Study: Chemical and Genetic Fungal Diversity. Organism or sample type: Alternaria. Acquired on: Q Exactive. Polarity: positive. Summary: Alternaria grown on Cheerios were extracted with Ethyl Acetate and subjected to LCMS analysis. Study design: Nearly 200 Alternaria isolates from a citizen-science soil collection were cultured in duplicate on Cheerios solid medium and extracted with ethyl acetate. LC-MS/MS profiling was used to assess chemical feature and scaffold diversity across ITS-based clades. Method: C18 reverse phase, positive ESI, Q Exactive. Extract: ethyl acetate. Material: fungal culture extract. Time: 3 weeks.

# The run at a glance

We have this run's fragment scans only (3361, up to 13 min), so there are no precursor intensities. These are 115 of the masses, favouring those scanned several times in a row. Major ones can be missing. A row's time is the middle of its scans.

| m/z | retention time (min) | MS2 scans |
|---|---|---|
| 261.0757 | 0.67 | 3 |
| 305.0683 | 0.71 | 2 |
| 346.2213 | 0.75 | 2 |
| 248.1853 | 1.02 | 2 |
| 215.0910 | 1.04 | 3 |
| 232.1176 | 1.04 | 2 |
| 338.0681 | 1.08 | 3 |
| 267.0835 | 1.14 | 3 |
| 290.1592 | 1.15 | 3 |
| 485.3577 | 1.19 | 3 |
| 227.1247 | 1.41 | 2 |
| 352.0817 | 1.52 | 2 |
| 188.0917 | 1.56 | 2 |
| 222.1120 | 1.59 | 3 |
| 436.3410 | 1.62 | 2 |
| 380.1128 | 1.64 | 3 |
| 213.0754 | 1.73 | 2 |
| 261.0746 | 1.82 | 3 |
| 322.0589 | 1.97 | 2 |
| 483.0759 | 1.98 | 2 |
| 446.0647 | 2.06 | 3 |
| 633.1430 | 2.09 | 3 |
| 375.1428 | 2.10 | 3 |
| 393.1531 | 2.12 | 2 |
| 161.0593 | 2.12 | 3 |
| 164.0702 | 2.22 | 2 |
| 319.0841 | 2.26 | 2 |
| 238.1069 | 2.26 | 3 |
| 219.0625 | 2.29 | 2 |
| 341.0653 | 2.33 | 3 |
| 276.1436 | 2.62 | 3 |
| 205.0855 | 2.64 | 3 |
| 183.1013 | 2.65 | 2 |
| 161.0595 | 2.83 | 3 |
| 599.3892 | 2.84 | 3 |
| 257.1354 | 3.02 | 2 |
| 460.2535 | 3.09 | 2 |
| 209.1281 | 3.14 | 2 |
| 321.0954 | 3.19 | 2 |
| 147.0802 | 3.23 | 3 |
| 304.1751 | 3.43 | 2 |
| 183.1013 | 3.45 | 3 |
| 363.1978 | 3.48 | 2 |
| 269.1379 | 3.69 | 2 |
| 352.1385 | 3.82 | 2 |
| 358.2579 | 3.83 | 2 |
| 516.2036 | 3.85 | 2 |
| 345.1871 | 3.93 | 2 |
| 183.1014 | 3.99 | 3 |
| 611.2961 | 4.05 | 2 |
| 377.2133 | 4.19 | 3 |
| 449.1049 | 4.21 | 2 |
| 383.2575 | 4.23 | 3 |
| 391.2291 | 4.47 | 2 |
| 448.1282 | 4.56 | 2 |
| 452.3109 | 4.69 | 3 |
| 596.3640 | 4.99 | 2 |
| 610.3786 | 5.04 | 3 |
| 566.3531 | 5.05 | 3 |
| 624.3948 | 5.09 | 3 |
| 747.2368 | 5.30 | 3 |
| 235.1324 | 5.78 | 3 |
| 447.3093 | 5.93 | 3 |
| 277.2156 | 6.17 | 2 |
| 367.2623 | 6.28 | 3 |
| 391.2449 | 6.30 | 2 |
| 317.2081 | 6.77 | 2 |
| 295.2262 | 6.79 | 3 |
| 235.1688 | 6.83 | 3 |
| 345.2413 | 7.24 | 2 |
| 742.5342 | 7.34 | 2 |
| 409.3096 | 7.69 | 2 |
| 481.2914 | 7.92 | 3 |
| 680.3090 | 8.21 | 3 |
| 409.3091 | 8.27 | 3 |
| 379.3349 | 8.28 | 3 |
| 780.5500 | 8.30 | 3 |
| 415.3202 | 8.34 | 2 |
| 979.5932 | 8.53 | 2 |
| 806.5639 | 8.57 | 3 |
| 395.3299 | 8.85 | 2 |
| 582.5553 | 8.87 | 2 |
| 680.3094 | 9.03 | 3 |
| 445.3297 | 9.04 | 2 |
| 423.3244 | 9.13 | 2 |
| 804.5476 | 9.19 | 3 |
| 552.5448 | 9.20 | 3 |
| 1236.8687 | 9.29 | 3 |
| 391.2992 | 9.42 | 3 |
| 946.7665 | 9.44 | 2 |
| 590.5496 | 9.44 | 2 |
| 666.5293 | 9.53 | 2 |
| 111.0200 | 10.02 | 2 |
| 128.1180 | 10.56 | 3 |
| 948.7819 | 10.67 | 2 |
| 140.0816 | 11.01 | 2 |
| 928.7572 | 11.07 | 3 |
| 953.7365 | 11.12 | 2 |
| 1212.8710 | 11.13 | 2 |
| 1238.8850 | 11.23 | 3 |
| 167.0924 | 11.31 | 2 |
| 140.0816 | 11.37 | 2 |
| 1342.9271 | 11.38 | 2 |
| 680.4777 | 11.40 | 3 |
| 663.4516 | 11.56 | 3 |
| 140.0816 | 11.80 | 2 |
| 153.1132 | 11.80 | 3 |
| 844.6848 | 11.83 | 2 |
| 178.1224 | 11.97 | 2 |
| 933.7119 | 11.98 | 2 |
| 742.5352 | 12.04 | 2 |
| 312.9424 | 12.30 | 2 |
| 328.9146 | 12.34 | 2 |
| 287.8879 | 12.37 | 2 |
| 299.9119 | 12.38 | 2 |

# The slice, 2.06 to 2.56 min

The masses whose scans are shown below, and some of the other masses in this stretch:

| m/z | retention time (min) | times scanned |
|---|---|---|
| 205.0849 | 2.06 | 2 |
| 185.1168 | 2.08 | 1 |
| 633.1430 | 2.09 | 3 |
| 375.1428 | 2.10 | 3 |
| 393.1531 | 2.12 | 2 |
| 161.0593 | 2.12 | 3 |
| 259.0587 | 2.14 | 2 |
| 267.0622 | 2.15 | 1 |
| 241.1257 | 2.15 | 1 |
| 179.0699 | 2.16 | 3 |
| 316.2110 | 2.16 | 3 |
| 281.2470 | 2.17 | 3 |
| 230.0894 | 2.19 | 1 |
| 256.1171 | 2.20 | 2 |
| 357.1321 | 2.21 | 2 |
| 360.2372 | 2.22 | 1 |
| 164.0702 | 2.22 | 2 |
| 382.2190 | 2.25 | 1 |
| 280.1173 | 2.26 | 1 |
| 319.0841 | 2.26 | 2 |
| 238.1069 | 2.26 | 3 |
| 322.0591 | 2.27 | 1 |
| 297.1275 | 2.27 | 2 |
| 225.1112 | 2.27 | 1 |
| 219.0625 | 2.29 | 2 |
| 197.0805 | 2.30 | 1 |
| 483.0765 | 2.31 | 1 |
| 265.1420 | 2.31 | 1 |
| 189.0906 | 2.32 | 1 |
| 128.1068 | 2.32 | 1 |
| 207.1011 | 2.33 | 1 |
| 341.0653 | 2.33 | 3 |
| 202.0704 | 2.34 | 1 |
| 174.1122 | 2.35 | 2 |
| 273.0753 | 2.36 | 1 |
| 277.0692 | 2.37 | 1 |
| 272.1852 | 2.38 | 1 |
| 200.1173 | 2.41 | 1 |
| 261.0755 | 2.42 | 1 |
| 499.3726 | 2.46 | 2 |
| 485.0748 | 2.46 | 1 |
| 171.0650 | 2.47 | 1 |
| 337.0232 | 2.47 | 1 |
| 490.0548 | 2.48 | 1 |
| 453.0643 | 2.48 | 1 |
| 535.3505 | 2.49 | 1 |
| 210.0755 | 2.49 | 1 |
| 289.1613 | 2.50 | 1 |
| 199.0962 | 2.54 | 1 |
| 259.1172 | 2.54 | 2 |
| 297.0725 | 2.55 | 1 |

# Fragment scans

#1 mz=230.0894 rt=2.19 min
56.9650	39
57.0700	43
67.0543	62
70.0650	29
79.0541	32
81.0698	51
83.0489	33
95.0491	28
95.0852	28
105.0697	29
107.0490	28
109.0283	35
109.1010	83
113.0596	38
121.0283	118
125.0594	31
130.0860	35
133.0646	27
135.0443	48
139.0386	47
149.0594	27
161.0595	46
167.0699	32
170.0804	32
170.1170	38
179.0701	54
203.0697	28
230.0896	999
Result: Low-mass fragments fit 125.0594 C7H9O2+, 113.0596 C6H9O2+, 109.1010 C8H13+, 109.0283 C6H5O2+, 107.0490 C7H7O+, 105.0697 C8H9+, 95.0852 C7H11+, 95.0491 C6H7O+, 83.0489 C5H7O+, 81.0698 C6H9+, 79.0541 C6H7+, 70.0650 C4H8N+, 67.0543 C5H7+, 57.0700 C4H9+. No confident formula. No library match.

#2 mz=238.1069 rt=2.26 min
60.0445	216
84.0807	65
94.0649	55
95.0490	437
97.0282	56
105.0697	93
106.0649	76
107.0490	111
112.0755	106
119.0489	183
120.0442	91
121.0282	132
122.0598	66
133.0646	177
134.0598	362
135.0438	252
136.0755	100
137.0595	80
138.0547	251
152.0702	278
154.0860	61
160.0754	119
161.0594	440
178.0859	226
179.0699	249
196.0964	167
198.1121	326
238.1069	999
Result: Ion formula C12H16NO4+; adduct and structure open. (p = 0.99).
Peaks:
60.0445 C2H6NO+
84.0807 C5H10N+
94.0649 C6H8N+
95.0490 C6H7O+
97.0282 C5H5O2+
105.0697 C8H9+
106.0649 C7H8N+
107.0490 C7H7O+
112.0755 C6H10NO+
119.0489 C8H7O+
120.0442 C7H6NO+
121.0282 C7H5O2+
122.0598 C7H8NO+
133.0646 C9H9O+
134.0598 C8H8NO+
135.0438 C8H7O2+
136.0755 C8H10NO+
137.0595 C8H9O2+
138.0547 C7H8NO2+
152.0702 C8H10NO2+ (C4H6O2 lost)
154.0860 C8H12NO2+ (C4H4O2 lost)
160.0754 C10H10NO+ (C2H6O3 lost)
161.0594 C10H9O2+ (C2H7NO2 lost)
178.0859 C10H12NO2+ (C2H4O2 lost)
179.0699 C10H11O3+ (C2H5NO lost)
196.0964 C10H14NO3+ (C2H2O lost)
238.1069 C12H16NO4+ (precursor)

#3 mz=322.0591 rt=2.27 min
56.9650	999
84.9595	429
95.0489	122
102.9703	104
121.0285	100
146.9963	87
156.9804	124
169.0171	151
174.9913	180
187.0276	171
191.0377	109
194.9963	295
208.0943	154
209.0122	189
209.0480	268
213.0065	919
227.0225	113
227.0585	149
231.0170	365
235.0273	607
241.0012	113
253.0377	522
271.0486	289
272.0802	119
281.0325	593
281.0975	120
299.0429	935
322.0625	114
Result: Probably not a sample metabolite as such: calcium adduct ion, CaC13H16NO6+. (p = 0.72)

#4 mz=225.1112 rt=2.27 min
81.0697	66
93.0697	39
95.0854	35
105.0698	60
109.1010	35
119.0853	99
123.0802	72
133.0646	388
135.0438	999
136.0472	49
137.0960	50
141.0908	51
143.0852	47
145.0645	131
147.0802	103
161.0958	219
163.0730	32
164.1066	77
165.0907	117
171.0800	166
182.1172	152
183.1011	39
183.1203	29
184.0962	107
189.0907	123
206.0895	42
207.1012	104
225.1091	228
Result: Likely formula C12H16O4 ([M+H]+, ion C12H17O4+). (p = 0.95).
Ranked candidates for C12H16O4 [M+H]+:
1-(1,3-Dihydro-4-hydroxy-1-isobenzofuran, CC(O)C(O)CC1OCc2c(O)cccc21 31%
Vaccinol L, CC(O)C(O)CCc1cccc(O)c1C=O 12%
Xylarinol B, CC(O)C1CC(O)c2cccc(O)c2CO1 6%
something else 51%
Peaks:
81.0697 C6H9+
105.0698 C8H9+
119.0853 C9H11+
123.0802 C8H11O+
133.0646 C9H9O+ (C3H8O3 lost)
135.0438 C8H7O2+ (C4H10O2 lost)
137.0960 C9H13O+ (C3H4O3 lost)
141.0908 C8H13O2+ (C4H4O2 lost)
143.0852 C11H11+
145.0645 C10H9O+
147.0802 C10H11O+ (C2H6O3 lost)
161.0958 C11H13O+ (CH2O2 + H2O lost)
165.0907 C10H13O2+ (C2H4O2 lost)
171.0800 C12H11O+ (3 H2O lost)
189.0907 C12H13O2+ (2 H2O lost)
207.1012 C12H15O3+ (H2O lost)
225.1091 C12H17O4+ (precursor)

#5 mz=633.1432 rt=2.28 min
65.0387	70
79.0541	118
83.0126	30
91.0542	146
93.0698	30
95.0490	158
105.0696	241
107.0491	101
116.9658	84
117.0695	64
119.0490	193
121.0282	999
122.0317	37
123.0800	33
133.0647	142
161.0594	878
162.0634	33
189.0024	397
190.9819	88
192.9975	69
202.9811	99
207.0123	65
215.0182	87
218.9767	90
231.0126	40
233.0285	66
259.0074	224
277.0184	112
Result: Level 4: C29H28O16 | [M+H]+.
Peaks:
65.0387 C5H5+
79.0541 C6H7+
91.0542 C7H7+
95.0490 C6H7O+
105.0696 C8H9+
107.0491 C7H7O+
117.0695 C9H9+
119.0490 C8H7O+
121.0282 C7H5O2+
133.0647 C9H9O+
161.0594 C10H9O2+
189.0024 C6H5O7+
190.9819 C5H3O8+
192.9975 C5H5O8+
207.0123 C6H7O8+
215.0182 C8H7O7+
233.0285 C8H9O8+
259.0074 C9H7O9+
277.0184 C9H9O10+

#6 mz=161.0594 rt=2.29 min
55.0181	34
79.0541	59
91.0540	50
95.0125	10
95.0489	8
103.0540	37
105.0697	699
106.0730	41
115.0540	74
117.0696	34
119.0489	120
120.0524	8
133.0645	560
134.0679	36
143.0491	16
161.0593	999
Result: Ion formula C10H9O2+; adduct and structure open. (p = 1.00).
Peaks:
55.0181 C3H3O+
79.0541 C6H7+ (C4H2O2 lost)
91.0540 C7H7+ (C3H2O2 lost)
103.0540 C8H7+ (C2H2O2 lost)
105.0697 C8H9+ (C2O2 lost)
115.0540 C9H7+ (CH2O2 lost)
117.0696 C9H9+ (CO2 lost)
119.0489 C8H7O+ (C2H2O lost)
133.0645 C9H9O+ (CO lost)
161.0593 C10H9O2+ (precursor)

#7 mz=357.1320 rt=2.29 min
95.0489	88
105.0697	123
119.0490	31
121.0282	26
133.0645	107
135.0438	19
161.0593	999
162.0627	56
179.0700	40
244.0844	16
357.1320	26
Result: Ion formula C20H21O6+; adduct and structure open. (p = 1.00).
Peaks:
95.0489 C6H7O+
105.0697 C8H9+
133.0645 C9H9O+
161.0593 C10H9O2+
357.1320 C20H21O6+ (precursor)

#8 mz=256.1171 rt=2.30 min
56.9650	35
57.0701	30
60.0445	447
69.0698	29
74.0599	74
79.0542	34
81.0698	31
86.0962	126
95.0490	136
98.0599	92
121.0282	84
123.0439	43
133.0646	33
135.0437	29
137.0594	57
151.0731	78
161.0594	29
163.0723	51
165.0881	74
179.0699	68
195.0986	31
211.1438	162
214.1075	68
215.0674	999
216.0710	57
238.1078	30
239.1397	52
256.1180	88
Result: Best ion formula, uncertain: C12H18NO5+. Much of the strong signal is not assigned to this ion.

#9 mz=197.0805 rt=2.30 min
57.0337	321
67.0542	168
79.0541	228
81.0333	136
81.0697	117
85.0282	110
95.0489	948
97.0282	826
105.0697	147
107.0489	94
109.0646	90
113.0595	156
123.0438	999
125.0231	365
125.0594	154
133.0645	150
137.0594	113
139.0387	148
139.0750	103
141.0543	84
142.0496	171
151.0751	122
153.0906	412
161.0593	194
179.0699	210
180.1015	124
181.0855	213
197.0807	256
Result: Ion formula C10H13O4+; adduct and structure open. (p = 1.00).
Peaks:
57.0337 C3H5O+
67.0542 C5H7+
79.0541 C6H7+
81.0333 C5H5O+
81.0697 C6H9+
85.0282 C4H5O2+
95.0489 C6H7O+
97.0282 C5H5O2+
105.0697 C8H9+ (C2H4O4 lost)
107.0489 C7H7O+ (C3H6O3 lost)
109.0646 C7H9O+ (C3H4O3 lost)
113.0595 C6H9O2+ (C4H4O2 lost)
123.0438 C7H7O2+ (C3H6O2 lost)
125.0231 C6H5O3+ (C4H8O lost)
125.0594 C7H9O2+ (C3H4O2 lost)
133.0645 C9H9O+ (CH2O2 + H2O lost)
137.0594 C8H9O2+ (C2H4O2 lost)
139.0387 C7H7O3+ (C3H6O lost)
139.0750 C8H11O2+ (C2H2O2 lost)
141.0543 C7H9O3+ (C3H4O lost)
151.0751 C9H11O2+ (CH2O2 lost)
153.0906 C9H13O2+ (CO2 lost)
161.0593 C10H9O2+ (2 H2O lost)
179.0699 C10H11O3+ (H2O lost)
197.0807 C10H13O4+ (precursor)

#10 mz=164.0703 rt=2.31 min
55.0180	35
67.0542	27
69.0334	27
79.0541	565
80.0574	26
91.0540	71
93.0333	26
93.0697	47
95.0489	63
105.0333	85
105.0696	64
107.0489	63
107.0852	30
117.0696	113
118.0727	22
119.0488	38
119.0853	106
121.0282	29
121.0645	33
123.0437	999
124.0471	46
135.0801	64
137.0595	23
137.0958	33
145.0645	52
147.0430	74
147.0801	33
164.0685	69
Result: Ion formula C9H10NO2+; adduct and structure open. (p = 0.97).
Peaks:
79.0541 C6H7+ (C3H3NO2 lost)
91.0540 C7H7+ (C2H3NO2 lost)
93.0697 C7H9+ (C2HNO2 lost)
95.0489 C6H7O+ (C3H3NO lost)
105.0333 C7H5O+ (C2H5NO lost)
105.0696 C8H9+ (CHNO2 lost)
107.0489 C7H7O+ (C2H3NO lost)
123.0437 C7H7O2+ (C2H3N lost)
147.0430 C9H7O2+ (NH3 lost)
164.0685 C9H10NO2+ (precursor)

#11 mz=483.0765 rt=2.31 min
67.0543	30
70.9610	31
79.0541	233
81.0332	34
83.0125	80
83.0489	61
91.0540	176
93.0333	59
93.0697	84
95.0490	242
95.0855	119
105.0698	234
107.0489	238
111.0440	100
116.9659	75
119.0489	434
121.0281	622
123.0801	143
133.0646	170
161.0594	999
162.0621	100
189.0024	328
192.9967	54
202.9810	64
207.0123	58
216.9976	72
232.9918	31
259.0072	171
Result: Candidate ion formulas, none certain: C20H19O14+ 0.87. Assuming C20H19O14+: peaks explained: 259.0072 C9H7O9+, 216.9976 C7H5O8+, 207.0123 C6H7O8+, 192.9967 C5H5O8+, 189.0024 C6H5O7+, 161.0594 C10H9O2+, 133.0646 C9H9O+, 123.0801 C8H11O+, 121.0281 C7H5O2+, 119.0489 C8H7O+, 111.0440 C6H7O2+, 107.0489 C7H7O+, 105.0698 C8H9+, 95.0855 C7H11+, 95.0490 C6H7O+, 93.0697 C7H9+, 93.0333 C6H5O+, 91.0540 C7H7+, 83.0489 C5H7O+, 83.0125 C4H3O2+, 79.0541 C6H7+. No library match.

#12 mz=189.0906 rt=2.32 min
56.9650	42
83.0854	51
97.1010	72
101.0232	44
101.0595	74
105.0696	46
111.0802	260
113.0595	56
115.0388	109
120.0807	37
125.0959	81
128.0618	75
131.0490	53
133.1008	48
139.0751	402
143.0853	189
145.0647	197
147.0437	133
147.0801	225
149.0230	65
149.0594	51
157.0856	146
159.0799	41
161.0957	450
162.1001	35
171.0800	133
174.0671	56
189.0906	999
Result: Appears at about the same time as scan 4, and together they fit one molecule, C12H16O4, as [M+H]+ there and [M+H-2H2O]+ here. So this ion is probably C12H13O2+.
Peaks:
101.0595 C5H9O2+ (C7H4 lost)
105.0696 C8H9+ (C4H4O2 lost)
113.0595 C6H9O2+ (C6H4 lost)
128.0618 C10H8+•
131.0490 C9H7O+ (C3H6O lost)
133.1008 C10H13+ (C2O2 lost)
139.0751 C8H11O2+ (C4H2 lost)
143.0853 C11H11+ (CH2O2 lost)
145.0647 C10H9O+ (C2H4O lost)
147.0437 C9H7O2+ (C3H6 lost)
147.0801 C10H11O+ (C2H2O lost)
149.0594 C9H9O2+ (C3H4 lost)
159.0799 C11H11O+ (CH2O lost)
161.0957 C11H13O+ (CO lost)
171.0800 C12H11O+ (H2O lost)
174.0671 C11H10O2+•
189.0906 C12H13O2+ (precursor)

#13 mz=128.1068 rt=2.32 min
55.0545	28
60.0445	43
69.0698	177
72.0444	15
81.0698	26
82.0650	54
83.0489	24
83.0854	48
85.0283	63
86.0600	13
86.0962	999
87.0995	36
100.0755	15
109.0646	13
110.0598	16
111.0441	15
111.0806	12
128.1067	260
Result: Ion formula C7H14NO+; adduct and structure open. (p = 1.00).
Ranked candidates:
3-Amino-5-methylhexanoic acid, CC(C)CC(N)CC(=O)O as [M+H-H2O]+ 24%
4-butylazetidin-2-one, CCCCC1CC(=O)N1 as [M+H]+ 5%
3-Amino-4-methylhexanoic acid, CCC(C)C(N)CC(=O)O as [M+H-H2O]+ 4%
4-(2-methylpropyl)azetidin-2-one, CC(C)CC1CC(=O)N1 as [M+H]+ 3%
something else 64%
Peaks:
60.0445 C2H6NO+ (C5H8 lost)
69.0698 C5H9+ (C2H5NO lost)
82.0650 C5H8N+ (C2H6O lost)
83.0854 C6H11+ (CH3NO lost)
86.0962 C5H12N+ (C2H2O lost)
128.1067 C7H14NO+ (precursor)

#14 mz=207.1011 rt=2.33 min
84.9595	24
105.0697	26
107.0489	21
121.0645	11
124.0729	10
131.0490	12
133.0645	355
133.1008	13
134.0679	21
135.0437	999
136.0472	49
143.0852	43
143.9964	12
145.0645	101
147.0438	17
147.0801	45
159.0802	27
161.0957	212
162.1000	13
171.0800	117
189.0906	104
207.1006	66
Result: Appears at about the same time as scan 4, and the two masses fit one molecule, C12H16O4, as [M+H]+ there and [M+H-H2O]+ here. That would make the ion C12H15O3+.
Ranked candidates for C12H16O4 [M+H-H2O]+:
1-(1,3-Dihydro-4-hydroxy-1-isobenzofuran, CC(O)C(O)CC1OCc2c(O)cccc21 10%
something else 90%
Peaks:
133.0645 C9H9O+ (C3H6O2 lost)
135.0437 C8H7O2+ (C4H8O lost)
143.0852 C11H11+ (CH2O2 + H2O lost)
145.0645 C10H9O+ (C2H6O2 lost)
147.0801 C10H11O+ (C2H4O2 lost)
161.0957 C11H13O+ (CH2O2 lost)
171.0800 C12H11O+ (2 H2O lost)
189.0906 C12H13O2+ (H2O lost)
207.1006 C12H15O3+ (precursor)

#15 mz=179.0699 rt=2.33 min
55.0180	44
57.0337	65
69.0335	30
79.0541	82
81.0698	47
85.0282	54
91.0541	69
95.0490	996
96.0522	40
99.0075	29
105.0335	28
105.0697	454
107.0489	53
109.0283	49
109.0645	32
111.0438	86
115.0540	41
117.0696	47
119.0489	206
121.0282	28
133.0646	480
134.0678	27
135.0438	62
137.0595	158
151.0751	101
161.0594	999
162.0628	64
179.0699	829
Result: Ion formula C10H11O3+; adduct and structure open. (p = 1.00).
Peaks:
55.0180 C3H3O+
57.0337 C3H5O+
79.0541 C6H7+
81.0698 C6H9+ (C4H2O3 lost)
85.0282 C4H5O2+ (C6H6O lost)
91.0541 C7H7+ (C3H4O3 lost)
95.0490 C6H7O+ (C4H4O2 lost)
105.0697 C8H9+ (C2H2O3 lost)
107.0489 C7H7O+ (C3H4O2 lost)
109.0283 C6H5O2+ (C4H6O lost)
111.0438 C6H7O2+ (C4H4O lost)
115.0540 C9H7+ (CH2O2 + H2O lost)
117.0696 C9H9+ (CH2O3 lost)
119.0489 C8H7O+ (C2H4O2 lost)
133.0646 C9H9O+ (CH2O2 lost)
135.0438 C8H7O2+ (C2H4O lost)
137.0595 C8H9O2+ (C2H2O lost)
151.0751 C9H11O2+ (CO lost)
161.0594 C10H9O2+ (H2O lost)
179.0699 C10H11O3+ (precursor)

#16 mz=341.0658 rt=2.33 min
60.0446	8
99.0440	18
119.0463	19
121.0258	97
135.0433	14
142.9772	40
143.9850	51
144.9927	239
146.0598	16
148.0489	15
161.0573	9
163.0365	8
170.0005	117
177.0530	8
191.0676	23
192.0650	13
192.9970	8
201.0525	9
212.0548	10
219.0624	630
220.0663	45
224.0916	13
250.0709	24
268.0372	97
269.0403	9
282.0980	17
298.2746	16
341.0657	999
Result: Likely formula C13H18O7S ([M+Na]+, ion C13H18NaO7S+). (p = 0.94).
Peaks:
121.0258 C5H6NaO2+
142.9772 C3H4NaO3S+
144.9927 C3H6NaO3S+
219.0624 C10H12NaO4+
268.0372 C10H13NaO5S+•
341.0657 C13H18NaO7S+ (precursor)

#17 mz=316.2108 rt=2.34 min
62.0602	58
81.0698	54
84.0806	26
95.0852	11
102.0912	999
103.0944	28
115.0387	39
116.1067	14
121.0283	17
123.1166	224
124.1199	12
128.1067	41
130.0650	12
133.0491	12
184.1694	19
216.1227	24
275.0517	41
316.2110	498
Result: Likely formula C16H29NO5 ([M+H]+, ion C16H30NO5+). (p = 0.91). Class: Fatty Acyls.
Ranked candidates for C16H29NO5 [M+H]+:
COC(=O)CCC(=O)OCCN1C(C)(C)CC(O)CC1(C)C 11%
CC1(C)CC(OC(=O)CCCC(=O)O)CC(C)(C)N1CCO (in silico) 3%
COC(=O)CCC(=O)OC1CC(C)(C)N(CCO)C(C)(C)C1 (in silico) 3%
something else 83%
Peaks:
62.0602 C2H8NO+
81.0698 C6H9+
102.0912 C5H12NO+
123.1166 C9H15+
128.1067 C7H14NO+
316.2110 C16H30NO5+ (precursor)

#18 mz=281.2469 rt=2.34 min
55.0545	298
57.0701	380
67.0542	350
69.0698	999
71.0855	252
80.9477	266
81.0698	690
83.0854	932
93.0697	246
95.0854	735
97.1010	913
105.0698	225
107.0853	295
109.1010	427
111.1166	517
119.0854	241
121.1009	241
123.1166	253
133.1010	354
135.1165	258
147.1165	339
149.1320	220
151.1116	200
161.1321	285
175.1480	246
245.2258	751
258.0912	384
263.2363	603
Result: Ion formula C18H33O2+; adduct and structure open. (p = 1.00). Class: Fatty Acyls.
Peaks:
55.0545 C4H7+
57.0701 C4H9+
67.0542 C5H7+
69.0698 C5H9+
71.0855 C5H11+
81.0698 C6H9+
83.0854 C6H11+
93.0697 C7H9+
95.0854 C7H11+
97.1010 C7H13+
105.0698 C8H9+
107.0853 C8H11+
109.1010 C8H13+
111.1166 C8H15+
119.0854 C9H11+
121.1009 C9H13+
123.1166 C9H15+
133.1010 C10H13+
135.1165 C10H15+
147.1165 C11H15+
149.1320 C11H17+
151.1116 C10H15O+
245.2258 C18H29+ (2 H2O lost)
263.2363 C18H31O+ (H2O lost)

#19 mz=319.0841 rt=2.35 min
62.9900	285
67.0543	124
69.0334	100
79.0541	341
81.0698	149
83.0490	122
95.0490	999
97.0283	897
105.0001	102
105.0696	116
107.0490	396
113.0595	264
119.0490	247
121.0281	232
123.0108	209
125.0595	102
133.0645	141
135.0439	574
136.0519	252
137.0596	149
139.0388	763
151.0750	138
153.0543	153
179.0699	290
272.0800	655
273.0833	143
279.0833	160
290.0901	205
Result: Elutes with scan 16, and the two masses fit one molecule, C13H18O7S, as [M+Na]+ there and [M+H]+ here. That would make the ion C13H19O7S+.
Peaks:
62.9900 CH3OS+
67.0543 C5H7+
69.0334 C4H5O+
79.0541 C6H7+
81.0698 C6H9+
83.0490 C5H7O+
95.0490 C6H7O+
97.0283 C5H5O2+
105.0001 C3H5O2S+
105.0696 C8H9+
107.0490 C7H7O+
113.0595 C6H9O2+
119.0490 C8H7O+
121.0281 C7H5O2+
123.0108 C3H7O3S+
125.0595 C7H9O2+
133.0645 C9H9O+
135.0439 C8H7O2+
136.0519 C8H8O2+•
137.0596 C8H9O2+
139.0388 C7H7O3+
151.0750 C9H11O2+
153.0543 C8H9O3+
179.0699 C10H11O3+

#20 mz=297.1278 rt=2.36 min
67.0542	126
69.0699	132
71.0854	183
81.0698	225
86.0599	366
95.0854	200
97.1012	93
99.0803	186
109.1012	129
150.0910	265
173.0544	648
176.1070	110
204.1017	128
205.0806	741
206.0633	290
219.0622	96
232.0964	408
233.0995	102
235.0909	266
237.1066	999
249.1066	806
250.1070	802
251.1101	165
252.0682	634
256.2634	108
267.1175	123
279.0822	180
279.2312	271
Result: Best ion formula, uncertain: C9H18N6NaO4+. (p = 0.55).
Ranked candidates for C9H18N6O4 [M+Na]+:
COCNc1nc(NCOC)nc(N(CO)CO)n1 8%
COCN(COC)c1nc(N)nc(N(CO)CO)n1 7%
COCN(CO)c1nc(N)nc(N(CO)COC)n1 (in silico) 7%
something else 78%
Peaks:
67.0542 C5H7+
69.0699 C5H9+
71.0854 C5H11+
86.0599 C4H8NO+
205.0806 C6H10N6NaO+ (C3H8O3 lost)
235.0909 C7H12N6NaO2+ (C2H6O2 lost)
237.1066 C7H14N6NaO2+ (C2H4O2 lost)
249.1066 C8H14N6NaO2+ (CH4O2 lost)
267.1175 C8H16N6NaO3+ (CH2O lost)

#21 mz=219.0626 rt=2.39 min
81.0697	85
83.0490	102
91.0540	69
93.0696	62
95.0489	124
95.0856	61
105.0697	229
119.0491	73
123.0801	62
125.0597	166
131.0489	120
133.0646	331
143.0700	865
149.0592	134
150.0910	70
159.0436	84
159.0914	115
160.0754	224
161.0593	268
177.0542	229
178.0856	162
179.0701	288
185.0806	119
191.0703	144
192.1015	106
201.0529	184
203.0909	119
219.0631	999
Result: Likely formula C10H12O4 ([M+Na]+, ion C10H12NaO4+). (p = 0.71).
Peaks:
81.0697 C6H9+
83.0490 C5H7O+
91.0540 C7H7+
93.0696 C7H9+
95.0489 C6H7O+
95.0856 C7H11+
105.0697 C8H9+
119.0491 C8H7O+
123.0801 C8H11O+ (C2HNaO3 lost)
125.0597 C7H9O2+ (C3H3NaO2 lost)
131.0489 C9H7O+
133.0646 C9H9O+ (CH3NaO3 lost)
143.0700 C7H11O3+ (C3HNaO lost)
149.0592 C9H9O2+ (CH3NaO2 lost)
159.0436 C10H7O2+
161.0593 C10H9O2+
177.0542 C10H9O3+
179.0701 C10H11O3+ (HNaO lost)
219.0631 C10H12NaO4+ (precursor)

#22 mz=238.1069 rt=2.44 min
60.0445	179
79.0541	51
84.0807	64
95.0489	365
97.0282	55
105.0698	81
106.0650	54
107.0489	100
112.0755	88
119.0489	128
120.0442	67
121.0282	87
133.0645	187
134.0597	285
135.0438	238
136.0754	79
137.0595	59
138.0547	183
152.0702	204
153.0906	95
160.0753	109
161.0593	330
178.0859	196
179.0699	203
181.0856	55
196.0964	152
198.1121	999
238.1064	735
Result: Ion formula C12H16NO4+; adduct and structure open. (p = 0.99).
Peaks:
60.0445 C2H6NO+
79.0541 C6H7+
84.0807 C5H10N+
95.0489 C6H7O+
97.0282 C5H5O2+
105.0698 C8H9+
106.0650 C7H8N+
107.0489 C7H7O+
112.0755 C6H10NO+
119.0489 C8H7O+
120.0442 C7H6NO+
121.0282 C7H5O2+
133.0645 C9H9O+
134.0597 C8H8NO+
135.0438 C8H7O2+
136.0754 C8H10NO+
137.0595 C8H9O2+
138.0547 C7H8NO2+
152.0702 C8H10NO2+ (C4H6O2 lost)
153.0906 C9H13O2+ (C3H3NO2 lost)
160.0753 C10H10NO+ (C2H6O3 lost)
161.0593 C10H9O2+ (C2H7NO2 lost)
178.0859 C10H12NO2+ (C2H4O2 lost)
179.0699 C10H11O3+ (C2H5NO lost)
181.0856 C10H13O3+ (C2H3NO lost)
196.0964 C10H14NO3+ (C2H2O lost)
238.1064 C12H16NO4+ (precursor)

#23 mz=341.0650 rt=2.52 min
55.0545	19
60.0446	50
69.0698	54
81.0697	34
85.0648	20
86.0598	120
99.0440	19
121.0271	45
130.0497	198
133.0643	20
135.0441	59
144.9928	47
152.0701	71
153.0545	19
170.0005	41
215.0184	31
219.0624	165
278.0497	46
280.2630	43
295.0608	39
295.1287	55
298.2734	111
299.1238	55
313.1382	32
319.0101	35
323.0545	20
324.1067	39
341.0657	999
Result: Best ion formula, uncertain: C13H18NaO7S+. A better scan would help confirm this.

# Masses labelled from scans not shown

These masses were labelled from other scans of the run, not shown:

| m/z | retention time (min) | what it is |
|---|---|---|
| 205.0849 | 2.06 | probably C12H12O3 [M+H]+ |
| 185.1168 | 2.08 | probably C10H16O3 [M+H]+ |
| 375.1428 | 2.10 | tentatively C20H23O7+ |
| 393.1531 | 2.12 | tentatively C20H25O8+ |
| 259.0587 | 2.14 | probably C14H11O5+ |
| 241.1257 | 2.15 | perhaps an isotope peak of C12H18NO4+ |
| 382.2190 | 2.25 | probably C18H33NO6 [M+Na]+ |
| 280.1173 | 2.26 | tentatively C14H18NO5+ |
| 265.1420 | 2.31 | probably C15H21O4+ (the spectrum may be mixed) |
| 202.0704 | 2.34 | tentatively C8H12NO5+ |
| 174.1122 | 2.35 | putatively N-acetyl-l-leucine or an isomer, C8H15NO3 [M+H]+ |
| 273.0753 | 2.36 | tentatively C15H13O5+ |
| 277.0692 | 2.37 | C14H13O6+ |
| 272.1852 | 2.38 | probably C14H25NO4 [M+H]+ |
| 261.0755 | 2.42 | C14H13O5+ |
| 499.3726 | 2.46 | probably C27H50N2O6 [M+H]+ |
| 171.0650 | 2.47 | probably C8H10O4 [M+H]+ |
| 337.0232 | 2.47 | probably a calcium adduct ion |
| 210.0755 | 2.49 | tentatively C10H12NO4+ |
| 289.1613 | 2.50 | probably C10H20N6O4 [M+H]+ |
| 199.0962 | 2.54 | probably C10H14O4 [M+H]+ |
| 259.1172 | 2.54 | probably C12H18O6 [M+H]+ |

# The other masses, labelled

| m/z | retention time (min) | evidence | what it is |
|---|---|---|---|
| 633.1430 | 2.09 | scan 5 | probably C29H28O16 [M+H]+ |
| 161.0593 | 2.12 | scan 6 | C10H9O2+ |
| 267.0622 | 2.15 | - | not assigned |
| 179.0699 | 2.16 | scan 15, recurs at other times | C10H11O3+ (perhaps background, or a peak's tail) |
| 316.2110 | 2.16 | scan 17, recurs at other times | probably C16H29NO5 [M+H]+ (perhaps background, or a peak's tail) |
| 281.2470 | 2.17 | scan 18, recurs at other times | C18H33O2+ (perhaps background, or a peak's tail) |
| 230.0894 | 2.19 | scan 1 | not assigned |
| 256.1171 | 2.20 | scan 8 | tentatively C12H18NO5+ (the spectrum may be mixed) |
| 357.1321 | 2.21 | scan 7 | C20H21O6+ |
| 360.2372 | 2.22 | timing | probably [M+H]+ of the molecule that gives 382.2190 (C18H33NO6) |
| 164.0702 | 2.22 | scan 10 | C9H10NO2+ |
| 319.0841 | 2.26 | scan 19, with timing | probably [M+H]+ of the molecule that gives 341.0653 (C13H18O7S) |
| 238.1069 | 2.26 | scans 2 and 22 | C12H16NO4+ |
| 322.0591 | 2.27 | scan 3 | probably a calcium adduct ion |
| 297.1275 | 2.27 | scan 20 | tentatively C9H18N6NaO4+ |
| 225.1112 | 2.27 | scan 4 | probably C12H16O4 [M+H]+ |
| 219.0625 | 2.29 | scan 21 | probably C10H12O4 [M+Na]+ |
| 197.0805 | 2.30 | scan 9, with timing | probably [M+H]+ of the molecule that gives 219.0625 (C10H12O4) |
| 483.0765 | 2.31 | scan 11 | not assigned |
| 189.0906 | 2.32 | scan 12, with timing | probably [M+H-2H2O]+ of the molecule that gives 225.1112 (C12H16O4) |
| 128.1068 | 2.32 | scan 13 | C7H14NO+ |
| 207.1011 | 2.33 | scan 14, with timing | probably [M+H-H2O]+ of the molecule that gives 225.1112 (C12H16O4) |
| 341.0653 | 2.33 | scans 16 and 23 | probably C13H18O7S [M+Na]+ |
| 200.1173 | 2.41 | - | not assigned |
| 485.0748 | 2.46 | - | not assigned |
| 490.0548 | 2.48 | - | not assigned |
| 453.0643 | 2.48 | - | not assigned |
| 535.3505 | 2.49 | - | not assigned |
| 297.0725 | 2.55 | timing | probably [M+K]+ of the molecule that gives 259.1172 (C12H18O6) |

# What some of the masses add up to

- At 2.25 min, 2 masses probably come from one molecule, C18H33NO6: 382.2190 [M+Na]+ and 360.2372 [M+H]+.
- At 2.27 min, 3 masses probably come from one molecule, C12H16O4: 225.1112 [M+H]+, 207.1011 [M+H-H2O]+ and 189.0906 [M+H-2H2O]+.
- At 2.29 min, 2 masses probably come from one molecule, C10H12O4: 219.0625 [M+Na]+ and 197.0805 [M+H]+.
- At 2.33 min, 2 masses probably come from one molecule, C13H18O7S: 341.0653 [M+Na]+ and 319.0841 [M+H]+.
- At 2.54 min, 2 masses probably come from one molecule, C12H18O6: 259.1172 [M+H]+ and 297.0725 [M+K]+.